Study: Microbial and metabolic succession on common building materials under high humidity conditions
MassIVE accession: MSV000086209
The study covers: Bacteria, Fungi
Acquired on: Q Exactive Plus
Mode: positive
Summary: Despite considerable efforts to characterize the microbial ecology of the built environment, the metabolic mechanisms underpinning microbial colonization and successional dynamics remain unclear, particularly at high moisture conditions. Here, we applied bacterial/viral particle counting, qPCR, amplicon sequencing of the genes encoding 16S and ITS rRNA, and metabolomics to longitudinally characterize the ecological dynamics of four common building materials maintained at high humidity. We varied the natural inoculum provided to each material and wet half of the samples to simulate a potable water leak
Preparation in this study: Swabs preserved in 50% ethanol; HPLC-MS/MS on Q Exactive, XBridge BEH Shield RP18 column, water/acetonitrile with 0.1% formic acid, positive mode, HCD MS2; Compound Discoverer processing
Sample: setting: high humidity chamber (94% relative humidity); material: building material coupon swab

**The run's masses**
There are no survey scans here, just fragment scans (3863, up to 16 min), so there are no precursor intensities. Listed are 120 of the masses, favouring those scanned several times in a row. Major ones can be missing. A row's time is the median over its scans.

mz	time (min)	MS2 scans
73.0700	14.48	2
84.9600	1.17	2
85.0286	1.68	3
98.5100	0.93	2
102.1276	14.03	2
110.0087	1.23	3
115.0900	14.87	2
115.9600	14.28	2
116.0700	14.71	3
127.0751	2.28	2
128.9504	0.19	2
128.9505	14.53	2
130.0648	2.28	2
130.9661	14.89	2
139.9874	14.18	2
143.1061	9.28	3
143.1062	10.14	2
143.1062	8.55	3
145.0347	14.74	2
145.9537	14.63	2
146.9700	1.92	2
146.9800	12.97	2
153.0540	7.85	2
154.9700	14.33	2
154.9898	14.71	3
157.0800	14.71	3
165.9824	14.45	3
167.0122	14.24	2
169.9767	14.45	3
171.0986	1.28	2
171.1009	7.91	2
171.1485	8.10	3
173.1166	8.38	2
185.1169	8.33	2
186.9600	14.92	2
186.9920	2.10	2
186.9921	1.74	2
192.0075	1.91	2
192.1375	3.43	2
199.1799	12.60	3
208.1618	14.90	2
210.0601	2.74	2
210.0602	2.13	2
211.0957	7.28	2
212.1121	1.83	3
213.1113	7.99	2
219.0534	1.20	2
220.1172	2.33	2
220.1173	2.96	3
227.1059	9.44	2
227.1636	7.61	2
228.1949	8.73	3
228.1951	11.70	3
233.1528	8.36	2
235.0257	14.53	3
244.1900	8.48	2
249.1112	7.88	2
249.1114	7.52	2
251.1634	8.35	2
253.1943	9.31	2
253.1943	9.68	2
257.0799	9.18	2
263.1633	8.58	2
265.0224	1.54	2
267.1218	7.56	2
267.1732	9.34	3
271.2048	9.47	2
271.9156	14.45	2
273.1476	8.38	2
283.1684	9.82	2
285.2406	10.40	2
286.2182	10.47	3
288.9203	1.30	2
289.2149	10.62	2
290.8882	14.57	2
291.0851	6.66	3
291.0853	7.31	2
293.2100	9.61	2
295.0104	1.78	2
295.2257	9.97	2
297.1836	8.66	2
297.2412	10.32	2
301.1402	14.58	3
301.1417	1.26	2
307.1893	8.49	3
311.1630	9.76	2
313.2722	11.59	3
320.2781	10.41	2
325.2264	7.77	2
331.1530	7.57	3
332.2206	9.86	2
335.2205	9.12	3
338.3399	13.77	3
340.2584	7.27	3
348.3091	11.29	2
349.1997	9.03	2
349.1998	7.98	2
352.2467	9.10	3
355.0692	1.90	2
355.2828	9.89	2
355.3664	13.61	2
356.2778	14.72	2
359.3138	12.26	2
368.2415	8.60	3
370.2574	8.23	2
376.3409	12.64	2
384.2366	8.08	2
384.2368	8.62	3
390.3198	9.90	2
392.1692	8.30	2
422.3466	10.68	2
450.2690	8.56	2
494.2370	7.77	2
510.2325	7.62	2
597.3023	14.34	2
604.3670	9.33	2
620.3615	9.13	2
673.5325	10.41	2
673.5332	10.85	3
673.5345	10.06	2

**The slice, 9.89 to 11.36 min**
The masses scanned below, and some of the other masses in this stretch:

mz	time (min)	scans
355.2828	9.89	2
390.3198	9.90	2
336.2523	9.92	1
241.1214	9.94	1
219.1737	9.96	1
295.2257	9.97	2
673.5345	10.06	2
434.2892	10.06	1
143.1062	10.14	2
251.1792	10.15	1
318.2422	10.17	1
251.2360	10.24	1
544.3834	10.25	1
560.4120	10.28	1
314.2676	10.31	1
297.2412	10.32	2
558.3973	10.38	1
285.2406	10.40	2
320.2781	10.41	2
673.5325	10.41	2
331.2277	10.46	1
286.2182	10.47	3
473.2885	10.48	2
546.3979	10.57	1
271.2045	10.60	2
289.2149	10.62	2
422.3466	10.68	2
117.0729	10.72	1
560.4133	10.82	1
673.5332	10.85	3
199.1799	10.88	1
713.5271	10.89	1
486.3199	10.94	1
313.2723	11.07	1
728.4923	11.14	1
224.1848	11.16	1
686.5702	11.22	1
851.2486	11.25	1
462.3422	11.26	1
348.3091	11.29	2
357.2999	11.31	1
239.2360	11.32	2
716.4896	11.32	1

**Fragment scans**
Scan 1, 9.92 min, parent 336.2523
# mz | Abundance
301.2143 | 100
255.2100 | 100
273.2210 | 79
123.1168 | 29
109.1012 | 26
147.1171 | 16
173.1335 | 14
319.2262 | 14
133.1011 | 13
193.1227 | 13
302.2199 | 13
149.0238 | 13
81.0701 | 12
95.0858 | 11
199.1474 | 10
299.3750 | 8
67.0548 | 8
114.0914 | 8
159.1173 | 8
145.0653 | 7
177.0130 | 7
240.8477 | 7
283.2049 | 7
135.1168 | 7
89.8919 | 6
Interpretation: Ion C20H34NO3+, likely [M+NH4]+ of C20H30O3; structure open. (p = 0.99).
Peak assignments:
  319.2262 = C20H31O3+
  283.2049 = C20H27O+
  273.2210 = C19H29O+
  255.2100 = C19H27+
  193.1227 = C12H17O2+
  159.1173 = C12H15+
  149.0238 = C8H5O3+
  147.1171 = C11H15+
  145.0653 = C10H9O+
  135.1168 = C10H15+
  133.1011 = C10H13+
  123.1168 = C9H15+
  109.1012 = C8H13+
  95.0858 = C7H11+
  81.0701 = C6H9+
  67.0548 = C5H7+
Candidates for C20H30O3 [M+NH4]+, with the chance of each:
  12-Hydroxyabietic acid, CC(C)C1=CC2=CCC3C(C)(C(=O)O)CCCC3(C)C2CC1O: 7%
  7alpha-Hydroxykaur-16-en-19-oic acid, C=C1CC23CC1CCC2C1(C)CCCC(C)(C(=O)O)C1CC3O: 4%
  something else: 89%

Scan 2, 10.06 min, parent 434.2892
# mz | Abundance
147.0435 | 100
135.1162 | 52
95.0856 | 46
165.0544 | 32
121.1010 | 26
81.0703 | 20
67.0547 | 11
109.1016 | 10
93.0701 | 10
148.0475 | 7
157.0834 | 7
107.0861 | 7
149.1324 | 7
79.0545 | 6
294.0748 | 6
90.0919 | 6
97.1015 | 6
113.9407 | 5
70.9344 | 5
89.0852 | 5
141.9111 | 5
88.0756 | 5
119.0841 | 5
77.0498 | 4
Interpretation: Ion C25H40NO5+, likely [M+NH4]+ of C25H36O5; structure open. (p = 0.85).
Peak assignments:
  165.0544 = C9H9O3+
  149.1324 = C11H17+
  147.0435 = C9H7O2+
  135.1162 = C10H15+
  121.1010 = C9H13+
  109.1016 = C8H13+
  107.0861 = C8H11+
  97.1015 = C7H13+
  95.0856 = C7H11+
  93.0701 = C7H9+
  81.0703 = C6H9+
  79.0545 = C6H7+
  67.0547 = C5H7+

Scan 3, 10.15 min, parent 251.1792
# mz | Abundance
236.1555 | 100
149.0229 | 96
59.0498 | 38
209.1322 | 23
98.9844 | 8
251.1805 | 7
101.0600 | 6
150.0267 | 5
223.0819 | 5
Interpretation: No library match. Formula: undetermined. Neutral losses: C3H6 to 209.1322. Fragments with one fitting formula: 59.0498 C3H7O+.

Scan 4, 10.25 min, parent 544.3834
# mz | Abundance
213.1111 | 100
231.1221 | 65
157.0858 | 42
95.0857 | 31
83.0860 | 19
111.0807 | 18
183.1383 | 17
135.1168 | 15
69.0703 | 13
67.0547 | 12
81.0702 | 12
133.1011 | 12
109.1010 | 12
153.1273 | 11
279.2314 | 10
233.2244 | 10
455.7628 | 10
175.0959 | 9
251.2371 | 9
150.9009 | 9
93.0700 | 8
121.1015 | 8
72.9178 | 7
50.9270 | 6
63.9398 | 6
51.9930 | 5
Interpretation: Ion C29H54NO8+, likely [M+NH4]+ of C29H50O8; structure open. (p = 0.81).
Peak assignments:
  279.2314 = C18H31O2+
  251.2371 = C17H31O+
  231.1221 = C11H19O5+
  213.1111 = C11H17O4+
  183.1383 = C11H19O2+
  175.0959 = C8H15O4+
  157.0858 = C8H13O3+
  153.1273 = C10H17O+
  135.1168 = C10H15+
  133.1011 = C10H13+
  121.1015 = C9H13+
  111.0807 = C7H11O+
  109.1010 = C8H13+
  95.0857 = C7H11+
  93.0700 = C7H9+
  83.0860 = C6H11+
  81.0702 = C6H9+
  69.0703 = C5H9+
  67.0547 = C5H7+

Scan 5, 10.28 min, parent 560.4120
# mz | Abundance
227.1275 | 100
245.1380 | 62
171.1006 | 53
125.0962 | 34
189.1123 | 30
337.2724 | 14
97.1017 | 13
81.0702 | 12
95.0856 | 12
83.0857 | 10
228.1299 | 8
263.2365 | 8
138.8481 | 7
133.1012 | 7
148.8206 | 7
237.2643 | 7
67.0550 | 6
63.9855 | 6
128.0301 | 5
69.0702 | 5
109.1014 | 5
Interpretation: Ion formula probably C30H58NO8+.
Peak assignments:
  337.2724 = C21H37O3+
  263.2365 = C18H31O+
  245.1380 = C12H21O5+
  227.1275 = C12H19O4+
  189.1123 = C9H17O4+
  171.1006 = C9H15O3+
  133.1012 = C10H13+
  125.0962 = C8H13O+
  109.1014 = C8H13+
  97.1017 = C7H13+
  95.0856 = C7H11+
  83.0857 = C6H11+
  81.0702 = C6H9+
  69.0702 = C5H9+
  67.0550 = C5H7+

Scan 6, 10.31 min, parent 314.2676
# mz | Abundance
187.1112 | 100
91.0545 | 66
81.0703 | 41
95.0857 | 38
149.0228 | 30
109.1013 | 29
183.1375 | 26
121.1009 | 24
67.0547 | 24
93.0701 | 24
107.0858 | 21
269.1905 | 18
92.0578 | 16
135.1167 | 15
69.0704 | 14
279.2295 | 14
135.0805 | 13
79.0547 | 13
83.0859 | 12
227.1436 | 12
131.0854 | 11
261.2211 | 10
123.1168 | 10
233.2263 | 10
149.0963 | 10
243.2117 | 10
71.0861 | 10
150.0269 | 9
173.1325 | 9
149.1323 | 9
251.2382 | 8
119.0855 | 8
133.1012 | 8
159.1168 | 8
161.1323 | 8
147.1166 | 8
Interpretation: Ion C18H36NO3+, likely [M+NH4]+ of C18H32O3; structure open. (p = 0.78).
Peak assignments:
  261.2211 = C18H29O+
  243.2117 = C18H27+
  233.2263 = C17H29+
  183.1375 = C11H19O2+
  161.1323 = C12H17+
  159.1168 = C12H15+
  149.1323 = C11H17+
  149.0963 = C10H13O+
  147.1166 = C11H15+
  135.1167 = C10H15+
  135.0805 = C9H11O+
  133.1012 = C10H13+
  131.0854 = C10H11+
  123.1168 = C9H15+
  121.1009 = C9H13+
  119.0855 = C9H11+
  109.1013 = C8H13+
  107.0858 = C8H11+
  95.0857 = C7H11+
  93.0701 = C7H9+
  91.0545 = C7H7+
  83.0859 = C6H11+
  81.0703 = C6H9+
  79.0547 = C6H7+
  71.0861 = C5H11+
  69.0704 = C5H9+
  67.0547 = C5H7+

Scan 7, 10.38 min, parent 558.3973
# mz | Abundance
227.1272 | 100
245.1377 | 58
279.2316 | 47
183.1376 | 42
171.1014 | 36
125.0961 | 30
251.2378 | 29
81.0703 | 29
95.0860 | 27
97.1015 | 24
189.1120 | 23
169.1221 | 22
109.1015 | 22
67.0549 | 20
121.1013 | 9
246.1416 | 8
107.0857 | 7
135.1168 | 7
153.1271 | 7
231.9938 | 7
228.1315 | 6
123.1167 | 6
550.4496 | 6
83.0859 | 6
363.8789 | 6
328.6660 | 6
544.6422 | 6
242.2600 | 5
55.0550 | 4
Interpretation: Ion C30H56NO8+, likely [M+NH4]+ of C30H52O8; structure open. (p = 0.75).
Peak assignments:
  279.2316 = C18H31O2+
  251.2378 = C17H31O+
  245.1377 = C12H21O5+
  227.1272 = C12H19O4+
  189.1120 = C9H17O4+
  183.1376 = C11H19O2+
  171.1014 = C9H15O3+
  169.1221 = C10H17O2+
  153.1271 = C10H17O+
  135.1168 = C10H15+
  125.0961 = C8H13O+
  123.1167 = C9H15+
  121.1013 = C9H13+
  109.1015 = C8H13+
  107.0857 = C8H11+
  97.1015 = C7H13+
  95.0860 = C7H11+
  83.0859 = C6H11+
  81.0703 = C6H9+
  67.0549 = C5H7+
  55.0550 = C4H7+

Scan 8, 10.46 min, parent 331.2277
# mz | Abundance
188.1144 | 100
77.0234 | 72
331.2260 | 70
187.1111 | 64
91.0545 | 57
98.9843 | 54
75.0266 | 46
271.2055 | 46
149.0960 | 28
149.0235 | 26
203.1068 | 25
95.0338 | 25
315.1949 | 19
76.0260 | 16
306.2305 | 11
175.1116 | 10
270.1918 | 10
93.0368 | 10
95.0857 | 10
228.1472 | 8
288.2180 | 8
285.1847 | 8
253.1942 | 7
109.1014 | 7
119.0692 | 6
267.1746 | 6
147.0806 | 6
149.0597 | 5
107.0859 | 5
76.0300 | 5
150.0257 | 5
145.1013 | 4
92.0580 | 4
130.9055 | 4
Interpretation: Ion formula probably C21H31O3+. (p = 0.70).
Peak assignments:
  331.2260 = precursor
  315.1949 = C20H27O3+
  285.1847 = C19H25O2+
  271.2055 = C19H27O+
  267.1746 = C19H23O+
  253.1942 = C19H25+
  203.1068 = C13H15O2+
  187.1111 = C13H15O+
  175.1116 = C12H15O+
  149.0960 = C10H13O+
  149.0597 = C9H9O2+
  149.0235 = C8H5O3+
  147.0806 = C10H11O+
  145.1013 = C11H13+
  119.0692 = C5H11O3+
  109.1014 = C8H13+
  107.0859 = C8H11+
  95.0857 = C7H11+
  91.0545 = C7H7+
  77.0234 = C2H5O3+

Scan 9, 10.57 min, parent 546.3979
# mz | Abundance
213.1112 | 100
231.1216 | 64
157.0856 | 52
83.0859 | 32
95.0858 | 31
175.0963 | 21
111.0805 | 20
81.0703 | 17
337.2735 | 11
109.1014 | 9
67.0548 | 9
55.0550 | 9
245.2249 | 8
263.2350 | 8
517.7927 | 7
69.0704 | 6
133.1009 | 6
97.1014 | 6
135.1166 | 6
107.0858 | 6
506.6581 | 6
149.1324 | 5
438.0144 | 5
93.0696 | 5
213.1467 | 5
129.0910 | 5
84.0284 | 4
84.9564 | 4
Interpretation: Ion formula probably C29H56NO8+.
Peak assignments:
  337.2735 = C21H37O3+
  231.1216 = C11H19O5+
  213.1112 = C11H17O4+
  175.0963 = C8H15O4+
  157.0856 = C8H13O3+
  149.1324 = C11H17+
  135.1166 = C10H15+
  133.1009 = C10H13+
  129.0910 = C7H13O2+
  111.0805 = C7H11O+
  109.1014 = C8H13+
  107.0858 = C8H11+
  97.1014 = C7H13+
  95.0858 = C7H11+
  93.0696 = C7H9+
  83.0859 = C6H11+
  81.0703 = C6H9+
  69.0704 = C5H9+
  67.0548 = C5H7+
  55.0550 = C4H7+

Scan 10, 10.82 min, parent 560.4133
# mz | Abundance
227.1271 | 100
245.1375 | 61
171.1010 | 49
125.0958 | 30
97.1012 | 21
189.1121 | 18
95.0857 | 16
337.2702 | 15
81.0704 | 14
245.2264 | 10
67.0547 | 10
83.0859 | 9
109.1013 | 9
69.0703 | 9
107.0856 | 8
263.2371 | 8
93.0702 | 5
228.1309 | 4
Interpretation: Ion formula probably C30H58NO8+.
Peak assignments:
  263.2371 = C18H31O+
  245.2264 = C18H29+
  245.1375 = C12H21O5+
  227.1271 = C12H19O4+
  189.1121 = C9H17O4+
  171.1010 = C9H15O3+
  125.0958 = C8H13O+
  109.1013 = C8H13+
  107.0856 = C8H11+
  97.1012 = C7H13+
  95.0857 = C7H11+
  93.0702 = C7H9+
  83.0859 = C6H11+
  81.0704 = C6H9+
  69.0703 = C5H9+
  67.0547 = C5H7+

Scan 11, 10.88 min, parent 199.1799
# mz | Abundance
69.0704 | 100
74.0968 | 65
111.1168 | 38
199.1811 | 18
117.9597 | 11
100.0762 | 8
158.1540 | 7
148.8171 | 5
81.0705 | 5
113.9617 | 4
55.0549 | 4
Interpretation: Ion formula C11H23N2O+; adduct and structure open. This scan alone may not settle the call. (p = 0.94).
Peak assignments:
  199.1811 = precursor
  158.1540 = C9H20NO+
  111.1168 = C8H15+
  100.0762 = C5H10NO+
  81.0705 = C6H9+
  74.0968 = C4H12N+
  69.0704 = C5H9+
  55.0549 = C4H7+

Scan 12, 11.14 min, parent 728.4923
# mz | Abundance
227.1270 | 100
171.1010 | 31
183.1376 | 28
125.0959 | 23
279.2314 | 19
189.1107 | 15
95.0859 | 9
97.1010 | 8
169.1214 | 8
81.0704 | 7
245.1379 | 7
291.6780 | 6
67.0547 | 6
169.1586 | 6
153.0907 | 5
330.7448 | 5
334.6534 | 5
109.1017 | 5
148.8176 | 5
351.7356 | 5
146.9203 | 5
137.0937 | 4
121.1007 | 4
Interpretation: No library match. Candidate ion formulas, none certain: C39H70NO11+, score 0.49. Fragments with one fitting formula: 169.1586 C11H21O+, 97.1010 C7H13+, 95.0859 C7H11+, 81.0704 C6H9+, 67.0547 C5H7+.

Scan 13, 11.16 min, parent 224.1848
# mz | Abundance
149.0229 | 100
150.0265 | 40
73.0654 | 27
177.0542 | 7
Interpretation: Ion formula probably C10H26NO4+. Another ion of the same compound would help confirm this. Some main peaks are unassigned, so the spectrum may be mixed.

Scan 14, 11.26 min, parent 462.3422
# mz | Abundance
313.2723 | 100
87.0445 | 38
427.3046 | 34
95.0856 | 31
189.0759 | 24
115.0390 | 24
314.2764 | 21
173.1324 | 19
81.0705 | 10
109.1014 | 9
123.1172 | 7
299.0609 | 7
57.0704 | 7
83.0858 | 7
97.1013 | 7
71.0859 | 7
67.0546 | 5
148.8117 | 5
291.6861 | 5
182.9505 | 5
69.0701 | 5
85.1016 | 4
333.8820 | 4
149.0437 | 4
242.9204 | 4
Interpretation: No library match. Candidate ion formulas, none certain: C24H48NO7+, score 0.51. Under C24H48NO7+: fragments: 427.3046 C24H43O6+, 313.2723 C19H37O3+, 189.0759 C8H13O5+, 173.1324 C13H17+, 149.0437 C5H9O5+, 123.1172 C9H15+, 115.0390 C5H7O3+, 109.1014 C8H13+, 97.1013 C7H13+, 95.0856 C7H11+, 87.0445 C4H7O2+, 85.1016 C6H13+, 83.0858 C6H11+, 81.0705 C6H9+, 71.0859 C5H11+, 69.0701 C5H9+, 67.0546 C5H7+, 57.0704 C4H9+.

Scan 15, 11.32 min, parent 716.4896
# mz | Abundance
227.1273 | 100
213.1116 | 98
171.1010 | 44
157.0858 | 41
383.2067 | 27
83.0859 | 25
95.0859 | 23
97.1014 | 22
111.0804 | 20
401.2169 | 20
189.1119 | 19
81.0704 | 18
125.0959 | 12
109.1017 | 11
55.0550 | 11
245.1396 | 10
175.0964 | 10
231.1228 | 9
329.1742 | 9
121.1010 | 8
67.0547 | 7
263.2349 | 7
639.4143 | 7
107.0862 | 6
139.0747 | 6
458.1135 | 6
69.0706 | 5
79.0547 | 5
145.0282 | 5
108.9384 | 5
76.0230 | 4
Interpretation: Ion C38H70NO11+, likely [M+NH4]+ of C38H66O11; structure open. (p = 0.88).
Peak assignments:
  401.2169 = C20H33O8+
  383.2067 = C20H31O7+
  329.1742 = C20H25O4+
  245.1396 = C15H19NO2+•
  231.1228 = C11H19O5+
  227.1273 = C12H19O4+
  213.1116 = C11H17O4+
  189.1119 = C9H17O4+
  175.0964 = C8H15O4+
  171.1010 = C9H15O3+
  157.0858 = C8H13O3+
  145.0282 = C9H5O2+
  139.0747 = C8H11O2+
  125.0959 = C8H13O+
  121.1010 = C9H13+
  111.0804 = C7H11O+
  109.1017 = C8H13+
  107.0862 = C8H11+
  97.1014 = C7H13+
  95.0859 = C7H11+
  83.0859 = C6H11+
  81.0704 = C6H9+
  79.0547 = C6H7+
  69.0706 = C5H9+
  67.0547 = C5H7+
  55.0550 = C4H7+

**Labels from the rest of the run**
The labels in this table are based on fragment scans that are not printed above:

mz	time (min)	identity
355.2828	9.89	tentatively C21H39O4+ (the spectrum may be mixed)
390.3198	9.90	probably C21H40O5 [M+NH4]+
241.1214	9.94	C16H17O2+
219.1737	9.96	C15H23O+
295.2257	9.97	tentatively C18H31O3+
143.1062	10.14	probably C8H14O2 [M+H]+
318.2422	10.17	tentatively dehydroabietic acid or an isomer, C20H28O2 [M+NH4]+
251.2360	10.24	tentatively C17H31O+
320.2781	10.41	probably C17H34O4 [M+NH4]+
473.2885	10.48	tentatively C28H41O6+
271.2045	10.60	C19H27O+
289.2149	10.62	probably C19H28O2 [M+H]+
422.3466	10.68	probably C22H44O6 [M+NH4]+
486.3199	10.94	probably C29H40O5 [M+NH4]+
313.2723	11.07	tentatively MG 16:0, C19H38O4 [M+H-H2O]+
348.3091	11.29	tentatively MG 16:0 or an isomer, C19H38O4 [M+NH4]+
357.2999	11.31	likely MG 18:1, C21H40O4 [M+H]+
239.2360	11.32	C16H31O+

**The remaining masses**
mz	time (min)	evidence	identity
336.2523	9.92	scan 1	probably C20H30O3 [M+NH4]+
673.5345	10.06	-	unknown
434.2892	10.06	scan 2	probably C25H36O5 [M+NH4]+
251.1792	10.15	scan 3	unknown
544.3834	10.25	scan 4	probably C29H50O8 [M+NH4]+
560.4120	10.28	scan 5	tentatively C30H58NO8+
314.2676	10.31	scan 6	probably C18H32O3 [M+NH4]+
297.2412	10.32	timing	probably [M+H]+ of the molecule that gives 314.2676 (C18H32O3)
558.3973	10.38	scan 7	probably C30H52O8 [M+NH4]+
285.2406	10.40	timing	probably [M+H-H2O]+ of the molecule that gives 320.2781 (C17H34O4)
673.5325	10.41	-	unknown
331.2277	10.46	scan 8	tentatively C21H31O3+
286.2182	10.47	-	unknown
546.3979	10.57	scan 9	tentatively C29H56NO8+
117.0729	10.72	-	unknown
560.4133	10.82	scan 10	tentatively C30H58NO8+
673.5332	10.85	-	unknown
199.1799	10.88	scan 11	probably C11H23N2O+
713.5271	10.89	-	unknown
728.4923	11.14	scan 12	unknown
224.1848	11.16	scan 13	tentatively C10H26NO4+ (the spectrum may be mixed)
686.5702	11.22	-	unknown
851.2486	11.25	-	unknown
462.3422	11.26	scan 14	unknown
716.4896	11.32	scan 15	probably C38H66O11 [M+NH4]+

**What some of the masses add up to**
- At 10.31 min, 2 masses probably come from one molecule, C18H32O3: 314.2676 [M+NH4]+ and 297.2412 [M+H]+.
- At 10.41 min, 2 masses probably come from one molecule, C17H34O4: 320.2781 [M+NH4]+ and 285.2406 [M+H-H2O]+.